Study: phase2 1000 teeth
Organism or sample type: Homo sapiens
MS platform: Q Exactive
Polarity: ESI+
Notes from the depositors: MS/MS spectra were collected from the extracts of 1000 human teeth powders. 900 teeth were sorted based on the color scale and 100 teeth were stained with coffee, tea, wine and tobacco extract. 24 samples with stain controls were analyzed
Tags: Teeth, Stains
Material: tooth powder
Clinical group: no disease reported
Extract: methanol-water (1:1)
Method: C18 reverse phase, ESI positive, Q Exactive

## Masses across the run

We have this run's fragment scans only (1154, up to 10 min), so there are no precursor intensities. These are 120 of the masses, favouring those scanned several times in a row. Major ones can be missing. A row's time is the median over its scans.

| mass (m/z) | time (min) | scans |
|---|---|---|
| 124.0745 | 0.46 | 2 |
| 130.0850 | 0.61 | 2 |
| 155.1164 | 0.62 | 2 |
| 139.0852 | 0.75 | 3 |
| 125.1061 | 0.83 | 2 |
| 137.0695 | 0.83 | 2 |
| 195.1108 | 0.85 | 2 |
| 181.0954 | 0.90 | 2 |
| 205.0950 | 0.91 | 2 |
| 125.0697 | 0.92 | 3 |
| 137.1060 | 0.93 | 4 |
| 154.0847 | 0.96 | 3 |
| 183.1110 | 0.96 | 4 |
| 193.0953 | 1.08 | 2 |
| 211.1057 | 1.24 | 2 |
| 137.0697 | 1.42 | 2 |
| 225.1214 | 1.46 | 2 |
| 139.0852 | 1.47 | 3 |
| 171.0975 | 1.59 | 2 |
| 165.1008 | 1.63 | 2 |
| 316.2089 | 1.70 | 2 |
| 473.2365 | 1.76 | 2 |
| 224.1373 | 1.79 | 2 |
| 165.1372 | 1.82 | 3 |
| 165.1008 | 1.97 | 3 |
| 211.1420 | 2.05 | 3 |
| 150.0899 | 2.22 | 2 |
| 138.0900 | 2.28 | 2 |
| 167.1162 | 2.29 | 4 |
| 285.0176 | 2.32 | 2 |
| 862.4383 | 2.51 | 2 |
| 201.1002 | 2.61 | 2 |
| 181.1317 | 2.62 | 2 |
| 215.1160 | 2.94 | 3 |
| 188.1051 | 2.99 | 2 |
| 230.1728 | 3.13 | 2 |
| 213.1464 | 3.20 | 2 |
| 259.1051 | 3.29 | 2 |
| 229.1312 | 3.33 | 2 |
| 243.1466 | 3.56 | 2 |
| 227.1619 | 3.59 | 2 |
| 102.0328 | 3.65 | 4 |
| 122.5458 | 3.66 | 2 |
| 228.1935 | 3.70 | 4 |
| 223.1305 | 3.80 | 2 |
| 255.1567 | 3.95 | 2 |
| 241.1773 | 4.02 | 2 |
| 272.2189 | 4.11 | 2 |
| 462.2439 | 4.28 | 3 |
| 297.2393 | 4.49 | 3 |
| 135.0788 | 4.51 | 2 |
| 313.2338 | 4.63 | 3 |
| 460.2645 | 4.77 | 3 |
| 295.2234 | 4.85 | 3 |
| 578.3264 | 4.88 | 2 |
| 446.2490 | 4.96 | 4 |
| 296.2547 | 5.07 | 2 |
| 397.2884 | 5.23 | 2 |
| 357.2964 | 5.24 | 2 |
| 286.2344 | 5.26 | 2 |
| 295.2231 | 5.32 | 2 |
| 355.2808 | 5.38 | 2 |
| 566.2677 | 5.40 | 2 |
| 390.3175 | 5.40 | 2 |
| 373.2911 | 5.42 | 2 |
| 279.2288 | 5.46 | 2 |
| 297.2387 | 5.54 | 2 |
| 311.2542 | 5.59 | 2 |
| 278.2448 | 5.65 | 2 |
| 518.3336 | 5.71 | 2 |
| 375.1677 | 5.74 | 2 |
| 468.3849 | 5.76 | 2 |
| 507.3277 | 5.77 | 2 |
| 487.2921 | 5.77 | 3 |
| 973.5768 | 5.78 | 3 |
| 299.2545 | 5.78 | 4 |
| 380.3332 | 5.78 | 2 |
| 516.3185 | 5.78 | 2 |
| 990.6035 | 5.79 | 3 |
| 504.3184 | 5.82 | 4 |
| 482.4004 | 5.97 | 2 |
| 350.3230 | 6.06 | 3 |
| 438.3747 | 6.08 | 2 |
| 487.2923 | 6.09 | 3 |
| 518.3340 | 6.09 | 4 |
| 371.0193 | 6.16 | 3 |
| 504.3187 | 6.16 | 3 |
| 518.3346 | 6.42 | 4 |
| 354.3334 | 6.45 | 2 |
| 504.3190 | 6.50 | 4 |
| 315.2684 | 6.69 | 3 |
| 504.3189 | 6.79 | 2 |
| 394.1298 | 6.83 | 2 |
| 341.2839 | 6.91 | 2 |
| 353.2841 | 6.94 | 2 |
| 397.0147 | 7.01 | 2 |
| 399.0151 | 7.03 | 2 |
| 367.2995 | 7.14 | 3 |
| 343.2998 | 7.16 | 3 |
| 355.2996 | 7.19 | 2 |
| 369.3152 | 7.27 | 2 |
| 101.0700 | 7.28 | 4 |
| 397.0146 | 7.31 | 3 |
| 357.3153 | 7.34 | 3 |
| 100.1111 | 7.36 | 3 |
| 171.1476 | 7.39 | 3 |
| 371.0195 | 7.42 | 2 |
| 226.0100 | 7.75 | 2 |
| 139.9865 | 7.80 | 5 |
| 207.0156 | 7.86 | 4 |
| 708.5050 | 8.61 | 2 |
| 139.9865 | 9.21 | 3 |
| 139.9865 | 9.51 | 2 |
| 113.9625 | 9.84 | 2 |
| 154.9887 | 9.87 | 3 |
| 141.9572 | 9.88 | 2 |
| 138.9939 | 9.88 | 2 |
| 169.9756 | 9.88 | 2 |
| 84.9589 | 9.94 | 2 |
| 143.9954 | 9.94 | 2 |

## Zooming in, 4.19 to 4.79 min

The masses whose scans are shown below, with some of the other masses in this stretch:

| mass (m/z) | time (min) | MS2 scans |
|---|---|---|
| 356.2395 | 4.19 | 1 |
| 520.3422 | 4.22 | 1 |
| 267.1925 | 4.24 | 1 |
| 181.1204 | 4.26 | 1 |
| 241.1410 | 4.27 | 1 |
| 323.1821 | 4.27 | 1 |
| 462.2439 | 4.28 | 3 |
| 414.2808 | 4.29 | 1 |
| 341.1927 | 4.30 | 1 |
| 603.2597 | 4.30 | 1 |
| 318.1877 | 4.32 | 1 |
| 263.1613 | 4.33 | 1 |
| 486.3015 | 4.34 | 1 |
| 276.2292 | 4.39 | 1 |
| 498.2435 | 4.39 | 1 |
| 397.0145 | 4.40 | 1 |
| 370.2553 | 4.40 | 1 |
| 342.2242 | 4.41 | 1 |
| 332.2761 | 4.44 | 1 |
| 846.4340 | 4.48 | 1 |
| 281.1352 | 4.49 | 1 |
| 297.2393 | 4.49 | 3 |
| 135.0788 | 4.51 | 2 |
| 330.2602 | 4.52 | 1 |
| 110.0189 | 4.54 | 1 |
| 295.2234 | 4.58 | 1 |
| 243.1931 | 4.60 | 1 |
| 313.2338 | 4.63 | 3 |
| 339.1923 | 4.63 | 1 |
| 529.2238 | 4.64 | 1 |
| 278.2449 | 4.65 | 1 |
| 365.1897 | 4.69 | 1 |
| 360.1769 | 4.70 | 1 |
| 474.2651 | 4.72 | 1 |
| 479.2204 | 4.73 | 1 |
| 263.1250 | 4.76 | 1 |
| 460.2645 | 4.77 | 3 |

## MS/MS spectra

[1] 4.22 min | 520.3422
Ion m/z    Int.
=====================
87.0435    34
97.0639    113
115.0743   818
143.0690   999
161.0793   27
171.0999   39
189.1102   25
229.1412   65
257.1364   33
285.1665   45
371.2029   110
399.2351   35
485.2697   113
Low-mass fragments fit 143.0690 C7H11O3+, 115.0743 C6H11O2+, 97.0639 C6H9O+. Candidate ion formulas, none certain: C26H50NO9+ 0.38. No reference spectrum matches.

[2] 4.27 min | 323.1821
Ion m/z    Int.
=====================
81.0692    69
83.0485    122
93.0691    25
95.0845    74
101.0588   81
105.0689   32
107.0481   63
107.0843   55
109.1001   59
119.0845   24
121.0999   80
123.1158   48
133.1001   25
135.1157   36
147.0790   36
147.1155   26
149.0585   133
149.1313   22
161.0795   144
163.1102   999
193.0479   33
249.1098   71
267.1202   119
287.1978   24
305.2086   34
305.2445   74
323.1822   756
Tentative composition C18H27O5+.
Fragment ions: 81.0692 C6H9+; 83.0485 C5H7O+; 95.0845 C7H11+; 101.0588 C5H9O2+; 107.0481 C7H7O+; 107.0843 C8H11+; 109.1001 C8H13+; 121.0999 C9H13+; 123.1158 C9H15+; 149.0585 C9H9O2+; 161.0795 C7H13O4+; 163.1102 C11H15O+; 249.1098 C14H17O4+ (loss of C4H10O); 267.1202 C14H19O5+ (loss of C4H8); 323.1822 C18H27O5+ (precursor)

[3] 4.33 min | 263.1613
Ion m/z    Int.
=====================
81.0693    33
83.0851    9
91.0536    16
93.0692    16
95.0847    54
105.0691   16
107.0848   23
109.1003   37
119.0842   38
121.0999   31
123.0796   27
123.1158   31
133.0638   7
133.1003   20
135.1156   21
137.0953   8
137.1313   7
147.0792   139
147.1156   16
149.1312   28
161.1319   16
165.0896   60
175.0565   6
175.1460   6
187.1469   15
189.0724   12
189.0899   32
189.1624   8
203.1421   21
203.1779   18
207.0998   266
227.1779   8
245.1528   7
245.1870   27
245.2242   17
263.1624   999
Tentative composition C16H23O3+. Possibly formed in the source.
Fragment ions: 81.0693 C6H9+; 91.0536 C7H7+; 93.0692 C7H9+; 95.0847 C7H11+; 105.0691 C8H9+; 107.0848 C8H11+; 109.1003 C8H13+; 119.0842 C9H11+; 121.0999 C9H13+; 123.0796 C8H11O+; 123.1158 C9H15+; 133.1003 C10H13+; 135.1156 C10H15+; 147.0792 C10H11O+; 147.1156 C11H15+; 149.1312 C11H17+; 161.1319 C12H17+; 165.0896 C10H13O2+ (loss of C6H10O); 187.1469 C14H19+ (loss of C2H4O3); 189.0899 C12H13O2+ (loss of C4H10O); 203.1421 C14H19O+ (loss of C2H4O2); 207.0998 C12H15O3+ (loss of C4H8); 263.1624 C16H23O3+ (precursor)

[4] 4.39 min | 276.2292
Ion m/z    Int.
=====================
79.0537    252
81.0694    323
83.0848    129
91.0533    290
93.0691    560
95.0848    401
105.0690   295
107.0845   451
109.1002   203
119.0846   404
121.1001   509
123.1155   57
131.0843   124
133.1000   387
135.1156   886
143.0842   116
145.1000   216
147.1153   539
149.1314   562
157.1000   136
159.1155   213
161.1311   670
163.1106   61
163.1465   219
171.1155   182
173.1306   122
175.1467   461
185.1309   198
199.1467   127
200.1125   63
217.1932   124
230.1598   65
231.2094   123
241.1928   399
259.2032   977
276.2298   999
The ion is C18H30NO+.
Fragment ions: 79.0537 C6H7+; 81.0694 C6H9+; 83.0848 C6H11+; 91.0533 C7H7+; 93.0691 C7H9+; 95.0848 C7H11+; 105.0690 C8H9+; 107.0845 C8H11+; 109.1002 C8H13+; 119.0846 C9H11+; 121.1001 C9H13+; 123.1155 C9H15+; 131.0843 C10H11+; 133.1000 C10H13+; 135.1156 C10H15+; 143.0842 C11H11+; 145.1000 C11H13+; 147.1153 C11H15+; 149.1314 C11H17+; 159.1155 C12H15+; 161.1311 C12H17+; 163.1106 C11H15O+; 163.1465 C12H19+; 173.1306 C13H17+; 175.1467 C13H19+; 199.1467 C15H19+; 217.1932 C16H25+ (loss of C2H5NO); 231.2094 C17H27+ (loss of CH3NO); 241.1928 C18H25+ (loss of H2O + NH3); 259.2032 C18H27O+ (loss of NH3); 276.2298 C18H30NO+ (precursor)

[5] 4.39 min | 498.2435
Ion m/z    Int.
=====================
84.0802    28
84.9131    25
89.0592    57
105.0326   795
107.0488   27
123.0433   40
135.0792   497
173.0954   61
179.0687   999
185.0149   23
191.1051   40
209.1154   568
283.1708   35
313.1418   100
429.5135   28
Ion C28H36NO7+, likely [M+NH4]+ of C28H32O7; structure open. Class: Benzene and substituted derivatives.
Fragment ions: 105.0326 C7H5O+; 135.0792 C9H11O+; 173.0954 C12H13O+; 179.0687 C10H11O3+; 191.1051 C12H15O2+; 209.1154 C12H17O3+
Chance of each structure for C28H32O7 [M+NH4]+: CC(C)(c1ccc(OCC(O)CO)cc1)c1ccc(OCC(O)COC(=O)c2ccccc2)cc1 (in silico): 0.22; other: 0.78

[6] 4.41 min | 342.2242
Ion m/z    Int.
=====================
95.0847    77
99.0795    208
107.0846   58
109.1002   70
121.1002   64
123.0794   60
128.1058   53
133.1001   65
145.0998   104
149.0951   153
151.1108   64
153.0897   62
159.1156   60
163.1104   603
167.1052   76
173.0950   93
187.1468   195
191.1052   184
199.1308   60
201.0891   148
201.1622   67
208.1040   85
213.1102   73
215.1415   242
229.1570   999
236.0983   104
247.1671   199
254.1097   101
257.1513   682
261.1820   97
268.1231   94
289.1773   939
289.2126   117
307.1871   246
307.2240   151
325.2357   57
Ion C18H32NO5+, likely [M+NH4]+ of C18H28O5; structure open.
Fragment ions: 95.0847 C7H11+; 99.0795 C6H11O+; 107.0846 C8H11+; 109.1002 C8H13+; 121.1002 C9H13+; 123.0794 C8H11O+; 133.1001 C10H13+; 145.0998 C11H13+; 149.0951 C10H13O+; 151.1108 C10H15O+; 153.0897 C9H13O2+; 159.1156 C12H15+; 163.1104 C11H15O+; 167.1052 C10H15O2+; 173.0950 C12H13O+; 187.1468 C14H19+; 199.1308 C11H19O3+; 201.1622 C15H21+; 213.1102 C11H17O4+; 215.1415 C15H19O+; 229.1570 C16H21O+; 247.1671 C16H23O2+; 257.1513 C17H21O2+; 261.1820 C17H25O2+; 289.1773 C18H25O3+ (loss of 2 H2O + NH3); 307.1871 C18H27O4+ (loss of H2O + NH3)
Chance of each structure for C18H28O5 [M+NH4]+: CC=C(C)C1CC=C(C)C(O)CC(=O)CC(OC)C(C)C(=O)O1: 0.12; other: 0.88

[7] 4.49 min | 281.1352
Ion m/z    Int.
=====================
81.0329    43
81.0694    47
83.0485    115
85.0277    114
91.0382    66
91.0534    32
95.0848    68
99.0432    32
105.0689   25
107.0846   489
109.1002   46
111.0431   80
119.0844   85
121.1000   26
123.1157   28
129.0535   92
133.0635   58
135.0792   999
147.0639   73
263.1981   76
The ion is C15H21O5+.
Fragment ions: 81.0329 C5H5O+; 81.0694 C6H9+; 83.0485 C5H7O+; 85.0277 C4H5O2+; 91.0382 C3H7O3+; 95.0848 C7H11+; 107.0846 C8H11+; 109.1002 C8H13+; 111.0431 C6H7O2+; 119.0844 C9H11+; 129.0535 C6H9O3+; 133.0635 C9H9O+; 135.0792 C9H11O+; 147.0639 C6H11O4+
Chance of each structure for C15H22O6 [M+H-H2O]+: Cc1ccc(C2OC(CO)C(O)C(C(O)CO)O2)cc1C: 0.09; Cc1ccc(C2OCC(O)C(C(O)C(O)CO)O2)c(C)c1: 0.05; other: 0.86

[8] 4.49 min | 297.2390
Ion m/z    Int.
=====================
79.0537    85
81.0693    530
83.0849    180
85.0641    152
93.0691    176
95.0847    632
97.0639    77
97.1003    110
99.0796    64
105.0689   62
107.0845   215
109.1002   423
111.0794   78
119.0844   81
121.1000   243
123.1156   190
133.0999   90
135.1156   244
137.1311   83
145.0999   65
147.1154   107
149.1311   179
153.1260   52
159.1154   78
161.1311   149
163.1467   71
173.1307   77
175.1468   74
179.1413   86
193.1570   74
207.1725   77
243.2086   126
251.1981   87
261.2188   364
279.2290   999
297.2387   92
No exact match. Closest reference: 8-hydroxy-8-(3-octyloxiran-2-yl)octanoic acid, CCCCCCCCC1OC1C(O)CCCCCCC(=O)O ([M+H]+ 315.2530), shifted by -18.0106 (-H2O). Ion formula C18H33O3+. Most simply water lost: an anhydro form, or an in-source dehydration ion of the same compound, position undetermined. The formula is firmer than the structure.
Fragment ions: 79.0537 C6H7+; 81.0693 C6H9+; 83.0849 C6H11+; 85.0641 C5H9O+; 93.0691 C7H9+; 95.0847 C7H11+; 97.0639 C6H9O+; 97.1003 C7H13+; 105.0689 C8H9+; 107.0845 C8H11+; 109.1002 C8H13+; 111.0794 C7H11O+; 119.0844 C9H11+; 121.1000 C9H13+; 123.1156 C9H15+; 135.1156 C10H15+; 137.1311 C10H17+; 145.0999 C11H13+; 147.1154 C11H15+; 149.1311 C11H17+; 159.1154 C12H15+; 161.1311 C12H17+; 163.1467 C12H19+; 243.2086 C18H27+ (loss of 3 H2O); 261.2188 C18H29O+ (loss of 2 H2O); 279.2290 C18H31O2+ (loss of H2O); 297.2387 C18H33O3+ (precursor)

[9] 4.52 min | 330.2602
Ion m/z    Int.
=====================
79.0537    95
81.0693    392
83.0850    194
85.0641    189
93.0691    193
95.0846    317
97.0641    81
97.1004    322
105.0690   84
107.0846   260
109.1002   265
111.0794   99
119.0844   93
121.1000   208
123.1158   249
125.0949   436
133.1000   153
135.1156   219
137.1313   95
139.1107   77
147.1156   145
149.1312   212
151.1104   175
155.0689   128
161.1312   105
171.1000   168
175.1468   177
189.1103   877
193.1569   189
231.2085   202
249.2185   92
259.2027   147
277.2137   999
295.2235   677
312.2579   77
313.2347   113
The ion is C18H36NO4+.
Fragment ions: 79.0537 C6H7+; 81.0693 C6H9+; 83.0850 C6H11+; 85.0641 C5H9O+; 93.0691 C7H9+; 95.0846 C7H11+; 97.0641 C6H9O+; 97.1004 C7H13+; 105.0690 C8H9+; 107.0846 C8H11+; 109.1002 C8H13+; 111.0794 C7H11O+; 119.0844 C9H11+; 121.1000 C9H13+; 123.1158 C9H15+; 125.0949 C8H13O+; 133.1000 C10H13+; 135.1156 C10H15+; 137.1313 C10H17+; 139.1107 C9H15O+; 147.1156 C11H15+; 149.1312 C11H17+; 151.1104 C10H15O+; 155.0689 C8H11O3+; 161.1312 C12H17+; 171.1000 C9H15O3+; 175.1468 C13H19+; 189.1103 C9H17O4+; 231.2085 C17H27+; 249.2185 C17H29O+; 259.2027 C18H27O+; 277.2137 C18H29O2+ (loss of 2 H2O + NH3); 295.2235 C18H31O3+ (loss of H2O + NH3); 313.2347 C18H33O4+ (loss of NH3)

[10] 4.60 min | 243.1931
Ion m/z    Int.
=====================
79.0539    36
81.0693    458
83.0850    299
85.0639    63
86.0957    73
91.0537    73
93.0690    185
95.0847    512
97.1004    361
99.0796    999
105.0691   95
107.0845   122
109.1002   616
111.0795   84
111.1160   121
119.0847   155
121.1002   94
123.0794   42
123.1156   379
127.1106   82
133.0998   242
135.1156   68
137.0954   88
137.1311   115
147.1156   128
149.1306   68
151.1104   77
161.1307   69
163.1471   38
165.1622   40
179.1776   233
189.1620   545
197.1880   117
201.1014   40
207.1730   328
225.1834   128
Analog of 12-Hydroxy lauric acid (O=C(O)CCCCCCCCCCCO); mass difference +26.0157, +C2H2. Ion C14H27O3+, neutral C14H26O3. The scaffold is a hypothesis.
Fragment ions: 79.0539 C6H7+; 81.0693 C6H9+; 83.0850 C6H11+; 85.0639 C5H9O+; 93.0690 C7H9+; 95.0847 C7H11+; 97.1004 C7H13+; 99.0796 C6H11O+; 105.0691 C8H9+; 107.0845 C8H11+; 109.1002 C8H13+; 111.0795 C7H11O+; 111.1160 C8H15+; 119.0847 C9H11+; 121.1002 C9H13+; 123.0794 C8H11O+; 123.1156 C9H15+; 133.0998 C10H13+; 137.1311 C10H17+; 147.1156 C11H15+; 149.1306 C11H17+; 161.1307 C12H17+; 163.1471 C12H19+; 165.1622 C12H21+ (loss of C2H6O3); 189.1620 C14H21+ (loss of 3 H2O); 207.1730 C14H23O+ (loss of 2 H2O); 225.1834 C14H25O2+ (loss of H2O)

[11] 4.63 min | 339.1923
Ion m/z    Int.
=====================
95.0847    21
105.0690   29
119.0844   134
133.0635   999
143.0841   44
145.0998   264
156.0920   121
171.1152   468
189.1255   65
The ion is C22H27O3+. Class: Benzene and substituted derivatives.
Fragment ions: 119.0844 C9H11+; 133.0635 C9H9O+; 143.0841 C11H11+; 145.0998 C11H13+; 156.0920 C12H12+•; 171.1152 C13H15+; 189.1255 C13H17O+

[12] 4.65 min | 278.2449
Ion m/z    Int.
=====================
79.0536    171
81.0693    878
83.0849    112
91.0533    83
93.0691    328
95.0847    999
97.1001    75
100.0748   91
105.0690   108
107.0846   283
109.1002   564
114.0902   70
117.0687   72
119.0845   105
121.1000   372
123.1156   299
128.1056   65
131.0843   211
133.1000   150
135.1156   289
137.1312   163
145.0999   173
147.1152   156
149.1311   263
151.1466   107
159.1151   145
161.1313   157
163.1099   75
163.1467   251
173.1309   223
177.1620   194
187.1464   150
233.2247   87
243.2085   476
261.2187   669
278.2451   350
The ion is C18H32NO+.
Fragment ions: 79.0536 C6H7+; 81.0693 C6H9+; 83.0849 C6H11+; 91.0533 C7H7+; 93.0691 C7H9+; 95.0847 C7H11+; 97.1001 C7H13+; 100.0748 C5H10NO+; 105.0690 C8H9+; 107.0846 C8H11+; 109.1002 C8H13+; 114.0902 C6H12NO+; 117.0687 C9H9+; 119.0845 C9H11+; 121.1000 C9H13+; 123.1156 C9H15+; 128.1056 C7H14NO+; 131.0843 C10H11+; 133.1000 C10H13+; 135.1156 C10H15+; 137.1312 C10H17+; 145.0999 C11H13+; 147.1152 C11H15+; 149.1311 C11H17+; 151.1466 C11H19+; 161.1313 C12H17+; 163.1099 C11H15O+; 163.1467 C12H19+; 177.1620 C13H21+; 233.2247 C17H29+ (loss of CH3NO); 243.2085 C18H27+ (loss of H2O + NH3); 261.2187 C18H29O+ (loss of NH3); 278.2451 C18H32NO+ (precursor)

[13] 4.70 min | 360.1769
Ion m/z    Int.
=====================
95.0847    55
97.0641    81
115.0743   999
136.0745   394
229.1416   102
Tentative composition C20H26NO5+.
Fragment ions: 95.0847 C7H11+; 97.0641 C6H9O+; 115.0743 C6H11O2+; 136.0745 C8H10NO+; 229.1416 C12H21O4+

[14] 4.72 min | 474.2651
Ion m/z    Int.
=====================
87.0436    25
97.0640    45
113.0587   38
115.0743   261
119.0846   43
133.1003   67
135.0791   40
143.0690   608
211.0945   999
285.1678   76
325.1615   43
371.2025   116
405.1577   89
Ion C23H40NO9+, likely [M+NH4]+ of C23H36O9; structure open.
Fragment ions: 97.0640 C6H9O+; 115.0743 C6H11O2+; 119.0846 C9H11+; 133.1003 C10H13+; 143.0690 C7H11O3+; 211.0945 C11H15O4+; 285.1678 C15H25O5+; 325.1615 C17H25O6+; 371.2025 C19H31O7+

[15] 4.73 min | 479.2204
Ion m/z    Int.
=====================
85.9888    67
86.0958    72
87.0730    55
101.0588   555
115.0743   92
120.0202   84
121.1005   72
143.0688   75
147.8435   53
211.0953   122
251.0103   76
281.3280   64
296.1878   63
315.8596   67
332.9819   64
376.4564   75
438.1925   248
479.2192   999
Elutes with scan 14, and the two masses fit one molecule, C23H36O9, as [M+NH4]+ there and [M+Na]+ here. Without that clue: Low-mass fragments fit 143.0688 C7H11O3+, 121.1005 C9H13+, 115.0743 C6H11O2+, 101.0588 C5H9O2+, 86.0958 C5H12N+. No formula scored well. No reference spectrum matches.

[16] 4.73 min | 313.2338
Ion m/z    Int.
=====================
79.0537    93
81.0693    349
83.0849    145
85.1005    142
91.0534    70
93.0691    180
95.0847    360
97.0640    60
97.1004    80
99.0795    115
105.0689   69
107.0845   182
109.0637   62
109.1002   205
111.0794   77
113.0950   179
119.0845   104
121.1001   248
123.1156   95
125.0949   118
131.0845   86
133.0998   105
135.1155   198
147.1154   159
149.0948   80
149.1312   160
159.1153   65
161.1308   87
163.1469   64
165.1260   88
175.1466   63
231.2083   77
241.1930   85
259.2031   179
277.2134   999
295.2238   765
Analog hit: FA 18:2;O3 | [M+H-H2O]+ | delta +2.0157 | +H2. That gives C18H33O4+. Probably two more hydrogens (a reduced form); the site is not known. Treat the relationship as a lead only.
Fragment ions: 79.0537 C6H7+; 81.0693 C6H9+; 83.0849 C6H11+; 85.1005 C6H13+; 91.0534 C7H7+; 93.0691 C7H9+; 95.0847 C7H11+; 97.0640 C6H9O+; 97.1004 C7H13+; 99.0795 C6H11O+; 105.0689 C8H9+; 107.0845 C8H11+; 109.0637 C7H9O+; 109.1002 C8H13+; 111.0794 C7H11O+; 113.0950 C7H13O+; 119.0845 C9H11+; 121.1001 C9H13+; 123.1156 C9H15+; 125.0949 C8H13O+; 131.0845 C10H11+; 133.0998 C10H13+; 135.1155 C10H15+; 147.1154 C11H15+; 149.0948 C10H13O+; 149.1312 C11H17+; 159.1153 C12H15+; 161.1308 C12H17+; 163.1469 C12H19+; 165.1260 C11H17O+; 231.2083 C17H27+; 241.1930 C18H25+; 259.2031 C18H27O+ (loss of 3 H2O); 277.2134 C18H29O2+ (loss of 2 H2O); 295.2238 C18H31O3+ (loss of H2O)

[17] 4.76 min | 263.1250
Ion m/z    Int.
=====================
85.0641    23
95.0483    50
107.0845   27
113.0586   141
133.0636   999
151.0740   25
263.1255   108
The ion is C15H19O4+. Class: Benzene and substituted derivatives.
Fragment ions: 95.0483 C6H7O+; 113.0586 C6H9O2+; 133.0636 C9H9O+; 263.1255 C15H19O4+ (precursor)

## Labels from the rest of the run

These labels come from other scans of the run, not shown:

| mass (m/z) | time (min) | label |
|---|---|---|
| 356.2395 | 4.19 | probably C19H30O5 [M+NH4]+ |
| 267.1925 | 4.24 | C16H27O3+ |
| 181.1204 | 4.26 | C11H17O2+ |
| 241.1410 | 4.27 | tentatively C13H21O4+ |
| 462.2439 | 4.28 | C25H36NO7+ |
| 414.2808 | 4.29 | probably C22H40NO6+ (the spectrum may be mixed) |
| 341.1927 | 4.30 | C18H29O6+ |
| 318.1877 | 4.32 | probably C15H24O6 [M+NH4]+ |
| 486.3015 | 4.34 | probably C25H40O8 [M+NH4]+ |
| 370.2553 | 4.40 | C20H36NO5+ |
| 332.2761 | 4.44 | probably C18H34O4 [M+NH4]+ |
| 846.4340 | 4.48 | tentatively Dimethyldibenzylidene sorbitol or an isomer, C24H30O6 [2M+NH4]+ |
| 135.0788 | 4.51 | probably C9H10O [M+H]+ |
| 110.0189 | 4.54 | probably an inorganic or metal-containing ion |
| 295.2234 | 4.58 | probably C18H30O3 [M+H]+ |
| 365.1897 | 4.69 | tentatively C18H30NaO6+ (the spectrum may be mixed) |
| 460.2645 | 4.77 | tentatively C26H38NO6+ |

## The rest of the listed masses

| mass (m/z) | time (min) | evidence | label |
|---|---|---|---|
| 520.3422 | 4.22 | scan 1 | not assigned |
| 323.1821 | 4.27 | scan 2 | tentatively C18H27O5+ |
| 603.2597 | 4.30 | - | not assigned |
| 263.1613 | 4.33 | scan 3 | tentatively C16H23O3+ |
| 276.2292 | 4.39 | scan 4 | C18H30NO+ |
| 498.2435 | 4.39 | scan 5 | probably C28H32O7 [M+NH4]+ |
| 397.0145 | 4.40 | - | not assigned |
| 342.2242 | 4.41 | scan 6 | probably C18H28O5 [M+NH4]+ |
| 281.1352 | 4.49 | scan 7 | C15H21O5+ |
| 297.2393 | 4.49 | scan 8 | C18H33O3+ |
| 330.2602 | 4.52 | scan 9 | C18H36NO4+ |
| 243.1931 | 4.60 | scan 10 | C14H27O3+ |
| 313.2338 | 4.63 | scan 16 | C18H33O4+ |
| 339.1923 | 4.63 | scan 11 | C22H27O3+ |
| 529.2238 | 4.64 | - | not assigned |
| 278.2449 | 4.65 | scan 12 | C18H32NO+ |
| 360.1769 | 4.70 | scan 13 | tentatively C20H26NO5+ |
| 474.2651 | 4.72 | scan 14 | probably C23H36O9 [M+NH4]+ |
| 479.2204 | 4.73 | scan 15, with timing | probably [M+Na]+ of the molecule that gives 474.2651 (C23H36O9) |
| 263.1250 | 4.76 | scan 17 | C15H19O4+ |

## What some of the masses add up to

- At 4.72 min, 2 masses probably come from one molecule, C23H36O9: 474.2651 [M+NH4]+ and 479.2204 [M+Na]+.